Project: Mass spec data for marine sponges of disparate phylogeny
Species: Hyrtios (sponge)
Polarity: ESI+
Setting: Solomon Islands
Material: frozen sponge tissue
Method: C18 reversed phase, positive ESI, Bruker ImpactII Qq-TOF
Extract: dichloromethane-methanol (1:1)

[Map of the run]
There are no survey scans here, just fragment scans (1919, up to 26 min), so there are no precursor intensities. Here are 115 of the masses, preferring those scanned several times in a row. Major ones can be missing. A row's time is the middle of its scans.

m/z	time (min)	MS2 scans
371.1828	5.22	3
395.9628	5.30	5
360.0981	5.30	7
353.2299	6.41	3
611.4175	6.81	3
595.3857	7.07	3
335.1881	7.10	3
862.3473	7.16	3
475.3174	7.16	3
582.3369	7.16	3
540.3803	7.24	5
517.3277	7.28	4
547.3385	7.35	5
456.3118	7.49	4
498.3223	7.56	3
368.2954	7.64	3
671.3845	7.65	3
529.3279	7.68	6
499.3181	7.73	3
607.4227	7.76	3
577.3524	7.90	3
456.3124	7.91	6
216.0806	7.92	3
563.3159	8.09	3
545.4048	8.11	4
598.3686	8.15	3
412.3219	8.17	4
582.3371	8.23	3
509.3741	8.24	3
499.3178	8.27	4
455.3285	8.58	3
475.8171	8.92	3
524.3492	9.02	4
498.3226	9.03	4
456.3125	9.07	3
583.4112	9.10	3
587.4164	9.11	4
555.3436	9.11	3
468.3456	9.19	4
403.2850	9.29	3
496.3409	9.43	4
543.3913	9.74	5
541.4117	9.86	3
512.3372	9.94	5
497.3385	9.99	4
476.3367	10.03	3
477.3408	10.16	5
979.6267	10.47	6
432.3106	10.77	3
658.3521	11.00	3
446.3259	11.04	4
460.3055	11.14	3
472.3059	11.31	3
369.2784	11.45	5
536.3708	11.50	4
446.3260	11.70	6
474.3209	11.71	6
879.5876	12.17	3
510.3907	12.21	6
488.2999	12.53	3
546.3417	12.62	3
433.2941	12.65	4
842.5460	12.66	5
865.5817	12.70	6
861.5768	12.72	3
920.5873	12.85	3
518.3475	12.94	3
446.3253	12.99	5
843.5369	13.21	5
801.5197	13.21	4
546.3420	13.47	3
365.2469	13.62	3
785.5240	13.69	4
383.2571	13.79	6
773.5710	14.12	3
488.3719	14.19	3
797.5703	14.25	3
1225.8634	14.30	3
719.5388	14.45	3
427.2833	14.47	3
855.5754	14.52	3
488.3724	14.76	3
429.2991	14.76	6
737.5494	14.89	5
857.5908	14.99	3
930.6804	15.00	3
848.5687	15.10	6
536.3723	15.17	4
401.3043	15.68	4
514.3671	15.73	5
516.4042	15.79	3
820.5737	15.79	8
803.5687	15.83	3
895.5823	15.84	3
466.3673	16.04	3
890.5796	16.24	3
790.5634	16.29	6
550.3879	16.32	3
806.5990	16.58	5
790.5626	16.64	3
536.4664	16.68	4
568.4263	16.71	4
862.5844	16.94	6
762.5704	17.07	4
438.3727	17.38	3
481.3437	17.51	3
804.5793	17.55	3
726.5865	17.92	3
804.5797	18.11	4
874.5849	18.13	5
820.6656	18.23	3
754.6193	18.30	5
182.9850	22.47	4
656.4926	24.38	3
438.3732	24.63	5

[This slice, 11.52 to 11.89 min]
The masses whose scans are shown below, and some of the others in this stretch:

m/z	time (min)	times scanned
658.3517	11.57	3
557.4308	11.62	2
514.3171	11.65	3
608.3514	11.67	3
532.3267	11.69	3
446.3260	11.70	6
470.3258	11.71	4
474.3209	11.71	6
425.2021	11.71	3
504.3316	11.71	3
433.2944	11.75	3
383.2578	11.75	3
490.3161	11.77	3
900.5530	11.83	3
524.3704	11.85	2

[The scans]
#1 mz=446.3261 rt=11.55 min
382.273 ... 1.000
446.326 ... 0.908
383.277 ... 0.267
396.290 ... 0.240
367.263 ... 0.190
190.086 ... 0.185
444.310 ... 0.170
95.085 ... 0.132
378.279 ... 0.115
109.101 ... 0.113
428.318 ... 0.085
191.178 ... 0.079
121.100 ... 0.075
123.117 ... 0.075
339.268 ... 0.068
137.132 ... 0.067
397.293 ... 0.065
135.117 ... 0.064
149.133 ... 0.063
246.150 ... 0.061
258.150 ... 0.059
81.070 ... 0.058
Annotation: Composition C27H44NO4+; not identified further.
Peak assignments:
- m/z 81.070 C6H9+
- m/z 95.085 C7H11+
- m/z 109.101 C8H13+
- m/z 121.100 C9H13+
- m/z 123.117 C9H15+
- m/z 135.117 C10H15+
- m/z 137.132 C10H17+
- m/z 149.133 C11H17+
- m/z 190.086 C11H12NO2+
- m/z 246.150 C15H20NO2+
- m/z 258.150 C16H20NO2+ (C11H24O2 lost)
- m/z 339.268 C24H35O+ (C3H9NO3 lost)
- m/z 367.263 C25H35O2+
- m/z 378.279 C26H36NO+
- m/z 382.273 C25H36NO2+
- m/z 396.290 C26H38NO2+
- m/z 446.326 precursor

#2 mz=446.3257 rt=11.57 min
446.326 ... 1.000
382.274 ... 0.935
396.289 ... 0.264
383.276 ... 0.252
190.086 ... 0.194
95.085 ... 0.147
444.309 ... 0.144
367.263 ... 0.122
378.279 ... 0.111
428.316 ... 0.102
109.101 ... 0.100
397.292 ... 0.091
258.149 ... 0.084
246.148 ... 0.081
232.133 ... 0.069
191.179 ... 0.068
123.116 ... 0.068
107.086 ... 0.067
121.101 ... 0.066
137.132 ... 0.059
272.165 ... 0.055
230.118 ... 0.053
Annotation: Composition C27H44NO4+; not identified further.
Peak assignments:
- m/z 95.085 C7H11+
- m/z 107.086 C8H11+
- m/z 109.101 C8H13+
- m/z 121.101 C9H13+
- m/z 123.116 C9H15+
- m/z 137.132 C10H17+
- m/z 190.086 C11H12NO2+
- m/z 230.118 C14H16NO2+
- m/z 232.133 C14H18NO2+
- m/z 246.148 C15H20NO2+
- m/z 258.149 C16H20NO2+ (C11H24O2 lost)
- m/z 272.165 C17H22NO2+ (C10H22O2 lost)
- m/z 367.263 C25H35O2+
- m/z 378.279 C26H36NO+
- m/z 382.274 C25H36NO2+
- m/z 396.289 C26H38NO2+
- m/z 428.316 C27H42NO3+ (H2O lost)
- m/z 446.326 precursor

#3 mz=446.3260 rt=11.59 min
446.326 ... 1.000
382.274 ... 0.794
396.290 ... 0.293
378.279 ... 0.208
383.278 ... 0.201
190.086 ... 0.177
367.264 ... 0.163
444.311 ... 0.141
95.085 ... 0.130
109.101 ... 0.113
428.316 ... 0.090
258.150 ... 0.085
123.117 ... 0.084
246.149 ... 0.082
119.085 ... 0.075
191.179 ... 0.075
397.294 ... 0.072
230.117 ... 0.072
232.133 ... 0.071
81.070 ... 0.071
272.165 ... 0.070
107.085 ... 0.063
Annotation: Composition C27H44NO4+; not identified further.
Peak assignments:
- m/z 81.070 C6H9+
- m/z 95.085 C7H11+
- m/z 107.085 C8H11+
- m/z 109.101 C8H13+
- m/z 119.085 C9H11+
- m/z 123.117 C9H15+
- m/z 190.086 C11H12NO2+
- m/z 230.117 C14H16NO2+
- m/z 232.133 C14H18NO2+
- m/z 246.149 C15H20NO2+
- m/z 258.150 C16H20NO2+ (C11H24O2 lost)
- m/z 272.165 C17H22NO2+ (C10H22O2 lost)
- m/z 367.264 C25H35O2+
- m/z 378.279 C26H36NO+
- m/z 382.274 C25H36NO2+
- m/z 396.290 C26H38NO2+
- m/z 428.316 C27H42NO3+ (H2O lost)
- m/z 446.326 precursor

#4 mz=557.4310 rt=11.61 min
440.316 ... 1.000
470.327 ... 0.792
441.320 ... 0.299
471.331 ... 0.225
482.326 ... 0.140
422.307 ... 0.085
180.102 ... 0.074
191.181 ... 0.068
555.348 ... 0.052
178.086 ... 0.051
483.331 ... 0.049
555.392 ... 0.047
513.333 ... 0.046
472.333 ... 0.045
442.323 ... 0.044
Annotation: Composition C34H57N2O4+; not identified further.
Peak assignments:
- m/z 178.086 C10H12NO2+
- m/z 180.102 C10H14NO2+
- m/z 440.316 C28H42NO3+ (C6H15NO lost)
- m/z 470.327 C29H44NO4+ (C5H13N lost)

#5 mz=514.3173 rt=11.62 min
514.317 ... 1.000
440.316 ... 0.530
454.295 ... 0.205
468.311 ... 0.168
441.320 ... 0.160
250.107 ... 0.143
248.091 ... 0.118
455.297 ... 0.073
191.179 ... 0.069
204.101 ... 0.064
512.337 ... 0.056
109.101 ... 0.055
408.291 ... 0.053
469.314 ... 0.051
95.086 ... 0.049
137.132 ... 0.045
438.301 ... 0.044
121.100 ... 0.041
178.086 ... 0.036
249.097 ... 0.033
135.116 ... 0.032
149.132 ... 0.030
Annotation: Best ion formula, uncertain: C30H44NO6+. Another ion of the same compound would help confirm this.
Peak assignments:
- m/z 95.086 C7H11+
- m/z 109.101 C8H13+
- m/z 121.100 C9H13+
- m/z 135.116 C10H15+
- m/z 137.132 C10H17+
- m/z 149.132 C11H17+
- m/z 178.086 C10H12NO2+
- m/z 204.101 C12H14NO2+
- m/z 248.091 C13H14NO4+
- m/z 250.107 C13H16NO4+
- m/z 408.291 C27H38NO2+ (C3H6O4 lost)
- m/z 438.301 C28H40NO3+ (C2H4O3 lost)
- m/z 440.316 C28H42NO3+ (C2H2O3 lost)
- m/z 454.295 C28H40NO4+ (C2H4O2 lost)
- m/z 468.311 C29H42NO4+ (CH2O2 lost)
- m/z 514.317 precursor

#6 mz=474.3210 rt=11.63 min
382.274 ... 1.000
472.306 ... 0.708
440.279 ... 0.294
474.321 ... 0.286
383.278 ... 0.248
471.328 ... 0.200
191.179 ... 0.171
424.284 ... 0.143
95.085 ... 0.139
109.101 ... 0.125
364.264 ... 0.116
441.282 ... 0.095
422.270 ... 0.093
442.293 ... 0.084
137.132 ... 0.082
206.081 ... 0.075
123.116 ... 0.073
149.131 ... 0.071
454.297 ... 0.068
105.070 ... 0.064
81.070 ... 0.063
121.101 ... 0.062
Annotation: Likely formula C28H43NO5 ([M+H]+, ion C28H44NO5+).
Peak assignments:
- m/z 81.070 C6H9+
- m/z 95.085 C7H11+
- m/z 105.070 C8H9+
- m/z 109.101 C8H13+
- m/z 121.101 C9H13+
- m/z 123.116 C9H15+
- m/z 137.132 C10H17+
- m/z 149.131 C11H17+
- m/z 206.081 C11H12NO3+
- m/z 364.264 C25H34NO+
- m/z 382.274 C25H36NO2+ (C3H8O3 lost)
- m/z 422.270 C27H36NO3+
- m/z 424.284 C27H38NO3+
- m/z 440.279 C27H38NO4+
- m/z 442.293 C27H40NO4+ (CH4O lost)
- m/z 474.321 precursor

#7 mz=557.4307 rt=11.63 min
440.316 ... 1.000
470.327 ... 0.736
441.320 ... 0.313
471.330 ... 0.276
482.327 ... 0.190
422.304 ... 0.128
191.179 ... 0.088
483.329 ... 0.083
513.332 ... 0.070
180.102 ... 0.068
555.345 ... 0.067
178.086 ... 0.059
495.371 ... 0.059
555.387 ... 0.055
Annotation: Composition C34H57N2O4+; not identified further.
Peak assignments:
- m/z 178.086 C10H12NO2+
- m/z 180.102 C10H14NO2+
- m/z 440.316 C28H42NO3+ (C6H15NO lost)
- m/z 470.327 C29H44NO4+ (C5H13N lost)

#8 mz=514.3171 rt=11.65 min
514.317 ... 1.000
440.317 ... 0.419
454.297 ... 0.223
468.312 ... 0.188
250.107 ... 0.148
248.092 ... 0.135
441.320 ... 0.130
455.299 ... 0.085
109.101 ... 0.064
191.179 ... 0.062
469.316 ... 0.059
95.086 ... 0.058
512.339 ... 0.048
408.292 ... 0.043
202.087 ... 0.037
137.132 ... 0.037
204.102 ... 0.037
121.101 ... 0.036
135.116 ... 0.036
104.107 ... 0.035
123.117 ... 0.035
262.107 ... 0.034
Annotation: Best ion formula, uncertain: C30H44NO6+. Another ion of the same compound would help confirm this.
Peak assignments:
- m/z 95.086 C7H11+
- m/z 104.107 C5H14NO+
- m/z 109.101 C8H13+
- m/z 121.101 C9H13+
- m/z 123.117 C9H15+
- m/z 135.116 C10H15+
- m/z 137.132 C10H17+
- m/z 204.102 C12H14NO2+
- m/z 248.092 C13H14NO4+
- m/z 250.107 C13H16NO4+
- m/z 262.107 C14H16NO4+
- m/z 440.317 C28H42NO3+ (C2H2O3 lost)
- m/z 468.312 C29H42NO4+ (CH2O2 lost)
- m/z 514.317 precursor

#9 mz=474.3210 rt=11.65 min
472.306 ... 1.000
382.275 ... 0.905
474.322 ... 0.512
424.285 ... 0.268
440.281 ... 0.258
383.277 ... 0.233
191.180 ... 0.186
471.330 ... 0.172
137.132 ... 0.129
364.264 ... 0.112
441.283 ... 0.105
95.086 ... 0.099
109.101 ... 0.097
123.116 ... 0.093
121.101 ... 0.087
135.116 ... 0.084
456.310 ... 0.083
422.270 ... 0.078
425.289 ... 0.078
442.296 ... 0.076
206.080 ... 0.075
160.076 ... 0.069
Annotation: Composition C28H44NO5+; not identified further. Class: Steroids and steroid derivatives.
Peak assignments:
- m/z 95.086 C7H11+
- m/z 109.101 C8H13+
- m/z 121.101 C9H13+
- m/z 123.116 C9H15+
- m/z 135.116 C10H15+
- m/z 137.132 C10H17+
- m/z 160.076 C10H10NO+
- m/z 206.080 C11H12NO3+
- m/z 364.264 C25H34NO+
- m/z 382.275 C25H36NO2+ (C3H8O3 lost)
- m/z 422.270 C27H36NO3+
- m/z 424.285 C27H38NO3+
- m/z 440.281 C27H38NO4+
- m/z 442.296 C27H40NO4+ (CH4O lost)
- m/z 456.310 C28H42NO4+ (H2O lost)
- m/z 474.322 precursor

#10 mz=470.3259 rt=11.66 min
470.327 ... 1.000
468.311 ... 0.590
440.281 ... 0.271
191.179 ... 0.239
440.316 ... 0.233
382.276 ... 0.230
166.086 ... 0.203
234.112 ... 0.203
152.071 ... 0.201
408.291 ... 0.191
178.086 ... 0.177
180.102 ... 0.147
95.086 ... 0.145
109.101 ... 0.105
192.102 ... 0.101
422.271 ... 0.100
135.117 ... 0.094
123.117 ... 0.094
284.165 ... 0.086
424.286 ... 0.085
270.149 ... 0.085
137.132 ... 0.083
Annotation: Best ion formula, uncertain: C29H44NO4+.
Peak assignments:
- m/z 95.086 C7H11+
- m/z 109.101 C8H13+
- m/z 123.117 C9H15+
- m/z 135.117 C10H15+
- m/z 137.132 C10H17+
- m/z 152.071 C8H10NO2+
- m/z 166.086 C9H12NO2+
- m/z 178.086 C10H12NO2+
- m/z 180.102 C10H14NO2+
- m/z 192.102 C11H14NO2+
- m/z 234.112 C13H16NO3+
- m/z 270.149 C17H20NO2+
- m/z 284.165 C18H22NO2+ (C11H22O2 lost)
- m/z 408.291 C27H38NO2+ (C2H6O2 lost)
- m/z 424.286 C27H38NO3+ (C2H6O lost)
- m/z 440.281 C27H38NO4+ (C2H6 lost)
- m/z 440.316 C28H42NO3+ (CH2O lost)
- m/z 470.327 precursor

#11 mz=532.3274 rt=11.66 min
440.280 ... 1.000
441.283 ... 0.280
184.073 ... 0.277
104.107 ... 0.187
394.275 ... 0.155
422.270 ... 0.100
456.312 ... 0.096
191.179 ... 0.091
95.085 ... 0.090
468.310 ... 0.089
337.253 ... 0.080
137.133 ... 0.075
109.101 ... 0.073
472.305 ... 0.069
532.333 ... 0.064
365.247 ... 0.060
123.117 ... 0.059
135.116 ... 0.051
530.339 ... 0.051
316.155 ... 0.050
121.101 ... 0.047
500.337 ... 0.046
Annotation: Likely formula C30H45NO7 ([M+H]+, ion C30H46NO7+).
Peak assignments:
- m/z 95.085 C7H11+
- m/z 104.107 C5H14NO+
- m/z 109.101 C8H13+
- m/z 121.101 C9H13+
- m/z 123.117 C9H15+
- m/z 135.116 C10H15+
- m/z 137.133 C10H17+
- m/z 316.155 C18H22NO4+
- m/z 337.253 C24H33O+ (C6H13NO6 lost)
- m/z 365.247 C25H33O2+ (C5H13NO5 lost)
- m/z 394.275 C26H36NO2+ (C4H10O5 lost)
- m/z 422.270 C27H36NO3+
- m/z 440.280 C27H38NO4+ (C3H8O3 lost)
- m/z 456.312 C28H42NO4+ (C2H4O3 lost)
- m/z 468.310 C29H42NO4+ (CH2O2 + H2O lost)
- m/z 472.305 C28H42NO5+ (C2H4O2 lost)

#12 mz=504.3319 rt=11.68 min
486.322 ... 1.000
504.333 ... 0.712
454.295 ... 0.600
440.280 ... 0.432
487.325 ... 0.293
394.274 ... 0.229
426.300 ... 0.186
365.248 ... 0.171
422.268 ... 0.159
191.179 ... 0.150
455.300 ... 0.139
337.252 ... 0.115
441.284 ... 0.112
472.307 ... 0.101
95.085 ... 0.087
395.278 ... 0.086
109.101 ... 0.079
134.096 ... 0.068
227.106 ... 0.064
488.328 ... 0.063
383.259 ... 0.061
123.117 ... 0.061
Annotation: Composition C29H46NO6+; not identified further.
Peak assignments:
- m/z 95.085 C7H11+
- m/z 109.101 C8H13+
- m/z 123.117 C9H15+
- m/z 134.096 C9H12N+
- m/z 227.106 C15H15O2+
- m/z 337.252 C24H33O+ (C5H13NO5 lost)
- m/z 383.259 C25H35O3+ (C4H11NO3 lost)
- m/z 394.274 C26H36NO2+
- m/z 422.268 C27H36NO3+
- m/z 426.300 C27H40NO3+ (C2H6O3 lost)
- m/z 440.280 C27H38NO4+
- m/z 454.295 C28H40NO4+
- m/z 472.307 C28H42NO5+ (CH4O lost)
- m/z 486.322 C29H44NO5+ (H2O lost)
- m/z 504.333 precursor

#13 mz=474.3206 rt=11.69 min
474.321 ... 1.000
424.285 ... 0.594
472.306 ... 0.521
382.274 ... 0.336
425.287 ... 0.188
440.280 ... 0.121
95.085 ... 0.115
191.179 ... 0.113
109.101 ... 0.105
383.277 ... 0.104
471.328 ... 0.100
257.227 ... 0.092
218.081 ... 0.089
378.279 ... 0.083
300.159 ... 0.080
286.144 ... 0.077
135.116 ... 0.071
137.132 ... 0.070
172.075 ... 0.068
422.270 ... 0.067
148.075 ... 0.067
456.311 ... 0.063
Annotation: Composition C28H44NO5+; not identified further.
Peak assignments:
- m/z 95.085 C7H11+
- m/z 109.101 C8H13+
- m/z 135.116 C10H15+
- m/z 137.132 C10H17+
- m/z 148.075 C9H10NO+
- m/z 172.075 C11H10NO+
- m/z 218.081 C12H12NO3+
- m/z 257.227 C19H29+
- m/z 286.144 C17H20NO3+ (C11H24O2 lost)
- m/z 300.159 C18H22NO3+ (C10H22O2 lost)
- m/z 378.279 C26H36NO+
- m/z 382.274 C25H36NO2+ (C3H8O3 lost)
- m/z 422.270 C27H36NO3+
- m/z 424.285 C27H38NO3+
- m/z 440.280 C27H38NO4+
- m/z 456.311 C28H42NO4+ (H2O lost)
- m/z 474.321 precursor

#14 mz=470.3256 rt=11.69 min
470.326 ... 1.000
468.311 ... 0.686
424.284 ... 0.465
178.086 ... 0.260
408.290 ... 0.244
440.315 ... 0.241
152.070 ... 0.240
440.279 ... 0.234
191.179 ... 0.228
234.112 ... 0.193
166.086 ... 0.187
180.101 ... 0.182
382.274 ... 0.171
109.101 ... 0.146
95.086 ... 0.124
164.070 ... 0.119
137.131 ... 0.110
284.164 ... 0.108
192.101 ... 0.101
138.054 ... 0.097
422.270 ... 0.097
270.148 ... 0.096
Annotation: Likely formula C29H43NO4 ([M+H]+, ion C29H44NO4+).
Peak assignments:
- m/z 95.086 C7H11+
- m/z 109.101 C8H13+
- m/z 137.131 C10H17+
- m/z 138.054 C7H8NO2+
- m/z 152.070 C8H10NO2+
- m/z 164.070 C9H10NO2+
- m/z 166.086 C9H12NO2+
- m/z 178.086 C10H12NO2+
- m/z 180.101 C10H14NO2+
- m/z 192.101 C11H14NO2+
- m/z 234.112 C13H16NO3+
- m/z 270.148 C17H20NO2+
- m/z 284.164 C18H22NO2+ (C11H22O2 lost)
- m/z 382.274 C25H36NO2+ (C4H8O2 lost)
- m/z 408.290 C27H38NO2+ (C2H6O2 lost)
- m/z 422.270 C27H36NO3+
- m/z 424.284 C27H38NO3+ (C2H6O lost)
- m/z 440.279 C27H38NO4+ (C2H6 lost)
- m/z 440.315 C28H42NO3+ (CH2O lost)
- m/z 470.326 precursor

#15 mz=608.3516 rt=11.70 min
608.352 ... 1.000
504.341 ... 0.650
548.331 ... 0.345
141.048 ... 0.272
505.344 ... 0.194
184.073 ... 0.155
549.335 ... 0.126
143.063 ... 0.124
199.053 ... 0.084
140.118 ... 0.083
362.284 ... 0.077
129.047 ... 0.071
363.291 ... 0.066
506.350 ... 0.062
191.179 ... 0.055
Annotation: Mass differences fit C2H4O2 to 548.331. Small ions: 140.118 C7H14N3+.

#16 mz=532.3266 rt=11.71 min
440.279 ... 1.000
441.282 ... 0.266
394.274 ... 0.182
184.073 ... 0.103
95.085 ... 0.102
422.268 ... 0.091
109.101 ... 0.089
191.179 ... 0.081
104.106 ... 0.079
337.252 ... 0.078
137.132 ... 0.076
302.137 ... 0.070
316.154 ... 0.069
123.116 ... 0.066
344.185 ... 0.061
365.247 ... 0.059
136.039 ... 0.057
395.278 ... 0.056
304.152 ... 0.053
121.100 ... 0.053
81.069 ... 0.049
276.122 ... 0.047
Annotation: Likely formula C30H45NO7 ([M+H]+, ion C30H46NO7+).
Peak assignments:
- m/z 81.069 C6H9+
- m/z 95.085 C7H11+
- m/z 104.106 C5H14NO+
- m/z 109.101 C8H13+
- m/z 121.100 C9H13+
- m/z 123.116 C9H15+
- m/z 136.039 C7H6NO2+
- m/z 137.132 C10H17+
- m/z 276.122 C15H18NO4+
- m/z 302.137 C17H20NO4+
- m/z 304.152 C17H22NO4+
- m/z 316.154 C18H22NO4+
- m/z 337.252 C24H33O+ (C6H13NO6 lost)
- m/z 344.185 C20H26NO4+ (C10H20O3 lost)
- m/z 365.247 C25H33O2+ (C5H13NO5 lost)
- m/z 394.274 C26H36NO2+ (C4H10O5 lost)
- m/z 422.268 C27H36NO3+
- m/z 440.279 C27H38NO4+ (C3H8O3 lost)

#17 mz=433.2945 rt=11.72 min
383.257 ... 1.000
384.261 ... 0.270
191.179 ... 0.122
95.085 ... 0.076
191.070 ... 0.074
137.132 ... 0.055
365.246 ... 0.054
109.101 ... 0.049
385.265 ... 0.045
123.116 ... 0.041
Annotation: Likely formula C26H40O5 ([M+H]+, ion C26H41O5+).
Peak assignments:
- m/z 95.085 C7H11+
- m/z 109.101 C8H13+
- m/z 123.116 C9H15+
- m/z 137.132 C10H17+
- m/z 191.070 C11H11O3+
- m/z 365.246 C25H33O2+
- m/z 383.257 C25H35O3+

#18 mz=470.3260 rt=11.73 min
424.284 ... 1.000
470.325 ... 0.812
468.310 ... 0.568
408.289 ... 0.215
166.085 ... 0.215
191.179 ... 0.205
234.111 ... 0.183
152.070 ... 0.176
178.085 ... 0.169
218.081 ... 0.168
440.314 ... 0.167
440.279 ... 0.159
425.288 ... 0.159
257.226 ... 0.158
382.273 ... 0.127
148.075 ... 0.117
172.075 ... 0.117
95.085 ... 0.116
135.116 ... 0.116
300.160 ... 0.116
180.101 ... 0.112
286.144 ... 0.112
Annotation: Likely formula C29H43NO4 ([M+H]+, ion C29H44NO4+).
Peak assignments:
- m/z 95.085 C7H11+
- m/z 135.116 C10H15+
- m/z 148.075 C9H10NO+
- m/z 152.070 C8H10NO2+
- m/z 166.085 C9H12NO2+
- m/z 172.075 C11H10NO+
- m/z 178.085 C10H12NO2+
- m/z 180.101 C10H14NO2+
- m/z 218.081 C12H12NO3+
- m/z 234.111 C13H16NO3+
- m/z 257.226 C19H29+
- m/z 286.144 C17H20NO3+ (C12H24O lost)
- m/z 300.160 C18H22NO3+ (C11H22O lost)
- m/z 382.273 C25H36NO2+ (C4H8O2 lost)
- m/z 408.289 C27H38NO2+ (C2H6O2 lost)
- m/z 424.284 C27H38NO3+ (C2H6O lost)
- m/z 440.279 C27H38NO4+ (C2H6 lost)
- m/z 440.314 C28H42NO3+ (CH2O lost)
- m/z 470.325 precursor

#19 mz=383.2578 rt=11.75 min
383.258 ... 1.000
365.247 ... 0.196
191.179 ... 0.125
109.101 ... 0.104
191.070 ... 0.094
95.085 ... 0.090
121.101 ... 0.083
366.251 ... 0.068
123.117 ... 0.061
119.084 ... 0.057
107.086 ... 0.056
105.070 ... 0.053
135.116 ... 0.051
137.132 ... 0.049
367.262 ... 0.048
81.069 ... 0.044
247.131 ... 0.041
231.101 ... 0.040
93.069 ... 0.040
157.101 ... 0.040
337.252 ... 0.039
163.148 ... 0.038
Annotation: Composition C25H35O3+; not identified further.
Peak assignments:
- m/z 81.069 C6H9+
- m/z 93.069 C7H9+
- m/z 95.085 C7H11+
- m/z 105.070 C8H9+
- m/z 107.086 C8H11+
- m/z 109.101 C8H13+
- m/z 119.084 C9H11+
- m/z 121.101 C9H13+
- m/z 123.117 C9H15+
- m/z 135.116 C10H15+
- m/z 137.132 C10H17+
- m/z 157.101 C12H13+
- m/z 163.148 C12H19+
- m/z 191.070 C11H11O3+ (C14H24 lost)
- m/z 231.101 C14H15O3+ (C11H20 lost)
- m/z 247.131 C15H19O3+ (C10H16 lost)
- m/z 337.252 C24H33O+ (CH2O2 lost)
- m/z 365.247 C25H33O2+ (H2O lost)
- m/z 383.258 precursor

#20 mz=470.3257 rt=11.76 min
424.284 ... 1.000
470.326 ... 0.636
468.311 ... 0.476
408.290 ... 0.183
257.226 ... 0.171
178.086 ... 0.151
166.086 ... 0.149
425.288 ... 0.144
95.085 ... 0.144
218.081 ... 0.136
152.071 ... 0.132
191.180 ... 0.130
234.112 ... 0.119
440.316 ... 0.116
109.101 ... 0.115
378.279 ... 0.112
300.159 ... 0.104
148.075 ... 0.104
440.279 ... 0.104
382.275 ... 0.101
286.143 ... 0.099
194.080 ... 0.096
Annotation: Likely formula C29H43NO4 ([M+H]+, ion C29H44NO4+).
Peak assignments:
- m/z 95.085 C7H11+
- m/z 109.101 C8H13+
- m/z 148.075 C9H10NO+
- m/z 152.071 C8H10NO2+
- m/z 166.086 C9H12NO2+
- m/z 178.086 C10H12NO2+
- m/z 194.080 C10H12NO3+
- m/z 218.081 C12H12NO3+
- m/z 234.112 C13H16NO3+
- m/z 257.226 C19H29+
- m/z 286.143 C17H20NO3+ (C12H24O lost)
- m/z 300.159 C18H22NO3+ (C11H22O lost)
- m/z 378.279 C26H36NO+ (C3H8O3 lost)
- m/z 382.275 C25H36NO2+ (C4H8O2 lost)
- m/z 408.290 C27H38NO2+ (C2H6O2 lost)
- m/z 424.284 C27H38NO3+ (C2H6O lost)
- m/z 440.279 C27H38NO4+ (C2H6 lost)
- m/z 440.316 C28H42NO3+ (CH2O lost)
- m/z 470.326 precursor

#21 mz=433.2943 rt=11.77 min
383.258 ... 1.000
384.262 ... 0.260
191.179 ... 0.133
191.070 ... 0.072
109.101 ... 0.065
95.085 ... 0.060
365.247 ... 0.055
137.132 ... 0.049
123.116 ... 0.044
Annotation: Likely formula C26H40O5 ([M+H]+, ion C26H41O5+).
Peak assignments:
- m/z 95.085 C7H11+
- m/z 109.101 C8H13+
- m/z 123.116 C9H15+
- m/z 137.132 C10H17+
- m/z 191.070 C11H11O3+
- m/z 365.247 C25H33O2+
- m/z 383.258 C25H35O3+

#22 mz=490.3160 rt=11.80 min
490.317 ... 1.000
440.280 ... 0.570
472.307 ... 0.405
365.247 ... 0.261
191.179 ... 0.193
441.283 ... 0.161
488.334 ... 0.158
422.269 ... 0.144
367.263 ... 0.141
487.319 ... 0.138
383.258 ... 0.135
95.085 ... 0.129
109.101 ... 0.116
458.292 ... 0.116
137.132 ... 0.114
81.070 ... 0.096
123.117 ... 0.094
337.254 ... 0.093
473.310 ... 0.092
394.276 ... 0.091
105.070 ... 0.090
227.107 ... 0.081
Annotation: Likely formula C28H43NO6 ([M+H]+, ion C28H44NO6+).
Peak assignments:
- m/z 81.070 C6H9+
- m/z 95.085 C7H11+
- m/z 105.070 C8H9+
- m/z 109.101 C8H13+
- m/z 123.117 C9H15+
- m/z 137.132 C10H17+
- m/z 365.247 C25H33O2+
- m/z 367.263 C25H35O2+ (C3H9NO4 lost)
- m/z 383.258 C25H35O3+ (C3H9NO3 lost)
- m/z 422.269 C27H36NO3+
- m/z 440.280 C27H38NO4+
- m/z 472.307 C28H42NO5+ (H2O lost)
- m/z 490.317 precursor

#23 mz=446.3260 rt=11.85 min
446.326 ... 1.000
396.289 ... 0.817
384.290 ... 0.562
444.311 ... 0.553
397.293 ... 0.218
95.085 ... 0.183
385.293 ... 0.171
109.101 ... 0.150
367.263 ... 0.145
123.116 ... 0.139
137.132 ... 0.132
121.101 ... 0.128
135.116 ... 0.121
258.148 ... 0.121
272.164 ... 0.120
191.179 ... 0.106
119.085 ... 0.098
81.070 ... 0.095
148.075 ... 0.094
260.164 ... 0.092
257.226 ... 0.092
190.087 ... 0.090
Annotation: Composition C27H44NO4+; not identified further.
Peak assignments:
- m/z 81.070 C6H9+
- m/z 95.085 C7H11+
- m/z 109.101 C8H13+
- m/z 119.085 C9H11+
- m/z 121.101 C9H13+
- m/z 123.116 C9H15+
- m/z 135.116 C10H15+
- m/z 137.132 C10H17+
- m/z 148.075 C9H10NO+
- m/z 190.087 C11H12NO2+
- m/z 257.226 C19H29+ (C8H15NO4 lost)
- m/z 258.148 C16H20NO2+ (C11H24O2 lost)
- m/z 260.164 C16H22NO2+ (C11H22O2 lost)
- m/z 272.164 C17H22NO2+ (C10H22O2 lost)
- m/z 367.263 C25H35O2+
- m/z 384.290 C25H38NO2+ (C2H6O2 lost)
- m/z 396.289 C26H38NO2+
- m/z 446.326 precursor

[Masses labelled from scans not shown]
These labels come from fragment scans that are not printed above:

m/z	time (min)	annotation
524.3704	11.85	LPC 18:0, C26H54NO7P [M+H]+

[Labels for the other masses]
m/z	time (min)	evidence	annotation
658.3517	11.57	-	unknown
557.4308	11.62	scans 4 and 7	C34H57N2O4+
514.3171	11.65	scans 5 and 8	tentatively C30H44NO6+
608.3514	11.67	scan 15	unknown
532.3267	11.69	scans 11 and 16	probably C30H45NO7 [M+H]+
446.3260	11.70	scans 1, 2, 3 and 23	C27H44NO4+
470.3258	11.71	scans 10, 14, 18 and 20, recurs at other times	probably C29H43NO4 [M+H]+ (perhaps background, or a peak's tail)
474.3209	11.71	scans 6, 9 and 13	probably C28H43NO5 [M+H]+
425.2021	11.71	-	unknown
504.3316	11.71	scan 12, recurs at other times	C29H46NO6+ (perhaps background, or a peak's tail)
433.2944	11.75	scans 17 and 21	probably C26H40O5 [M+H]+
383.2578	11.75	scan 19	C25H35O3+
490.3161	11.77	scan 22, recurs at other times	probably C28H43NO6 [M+H]+ (perhaps background, or a peak's tail)
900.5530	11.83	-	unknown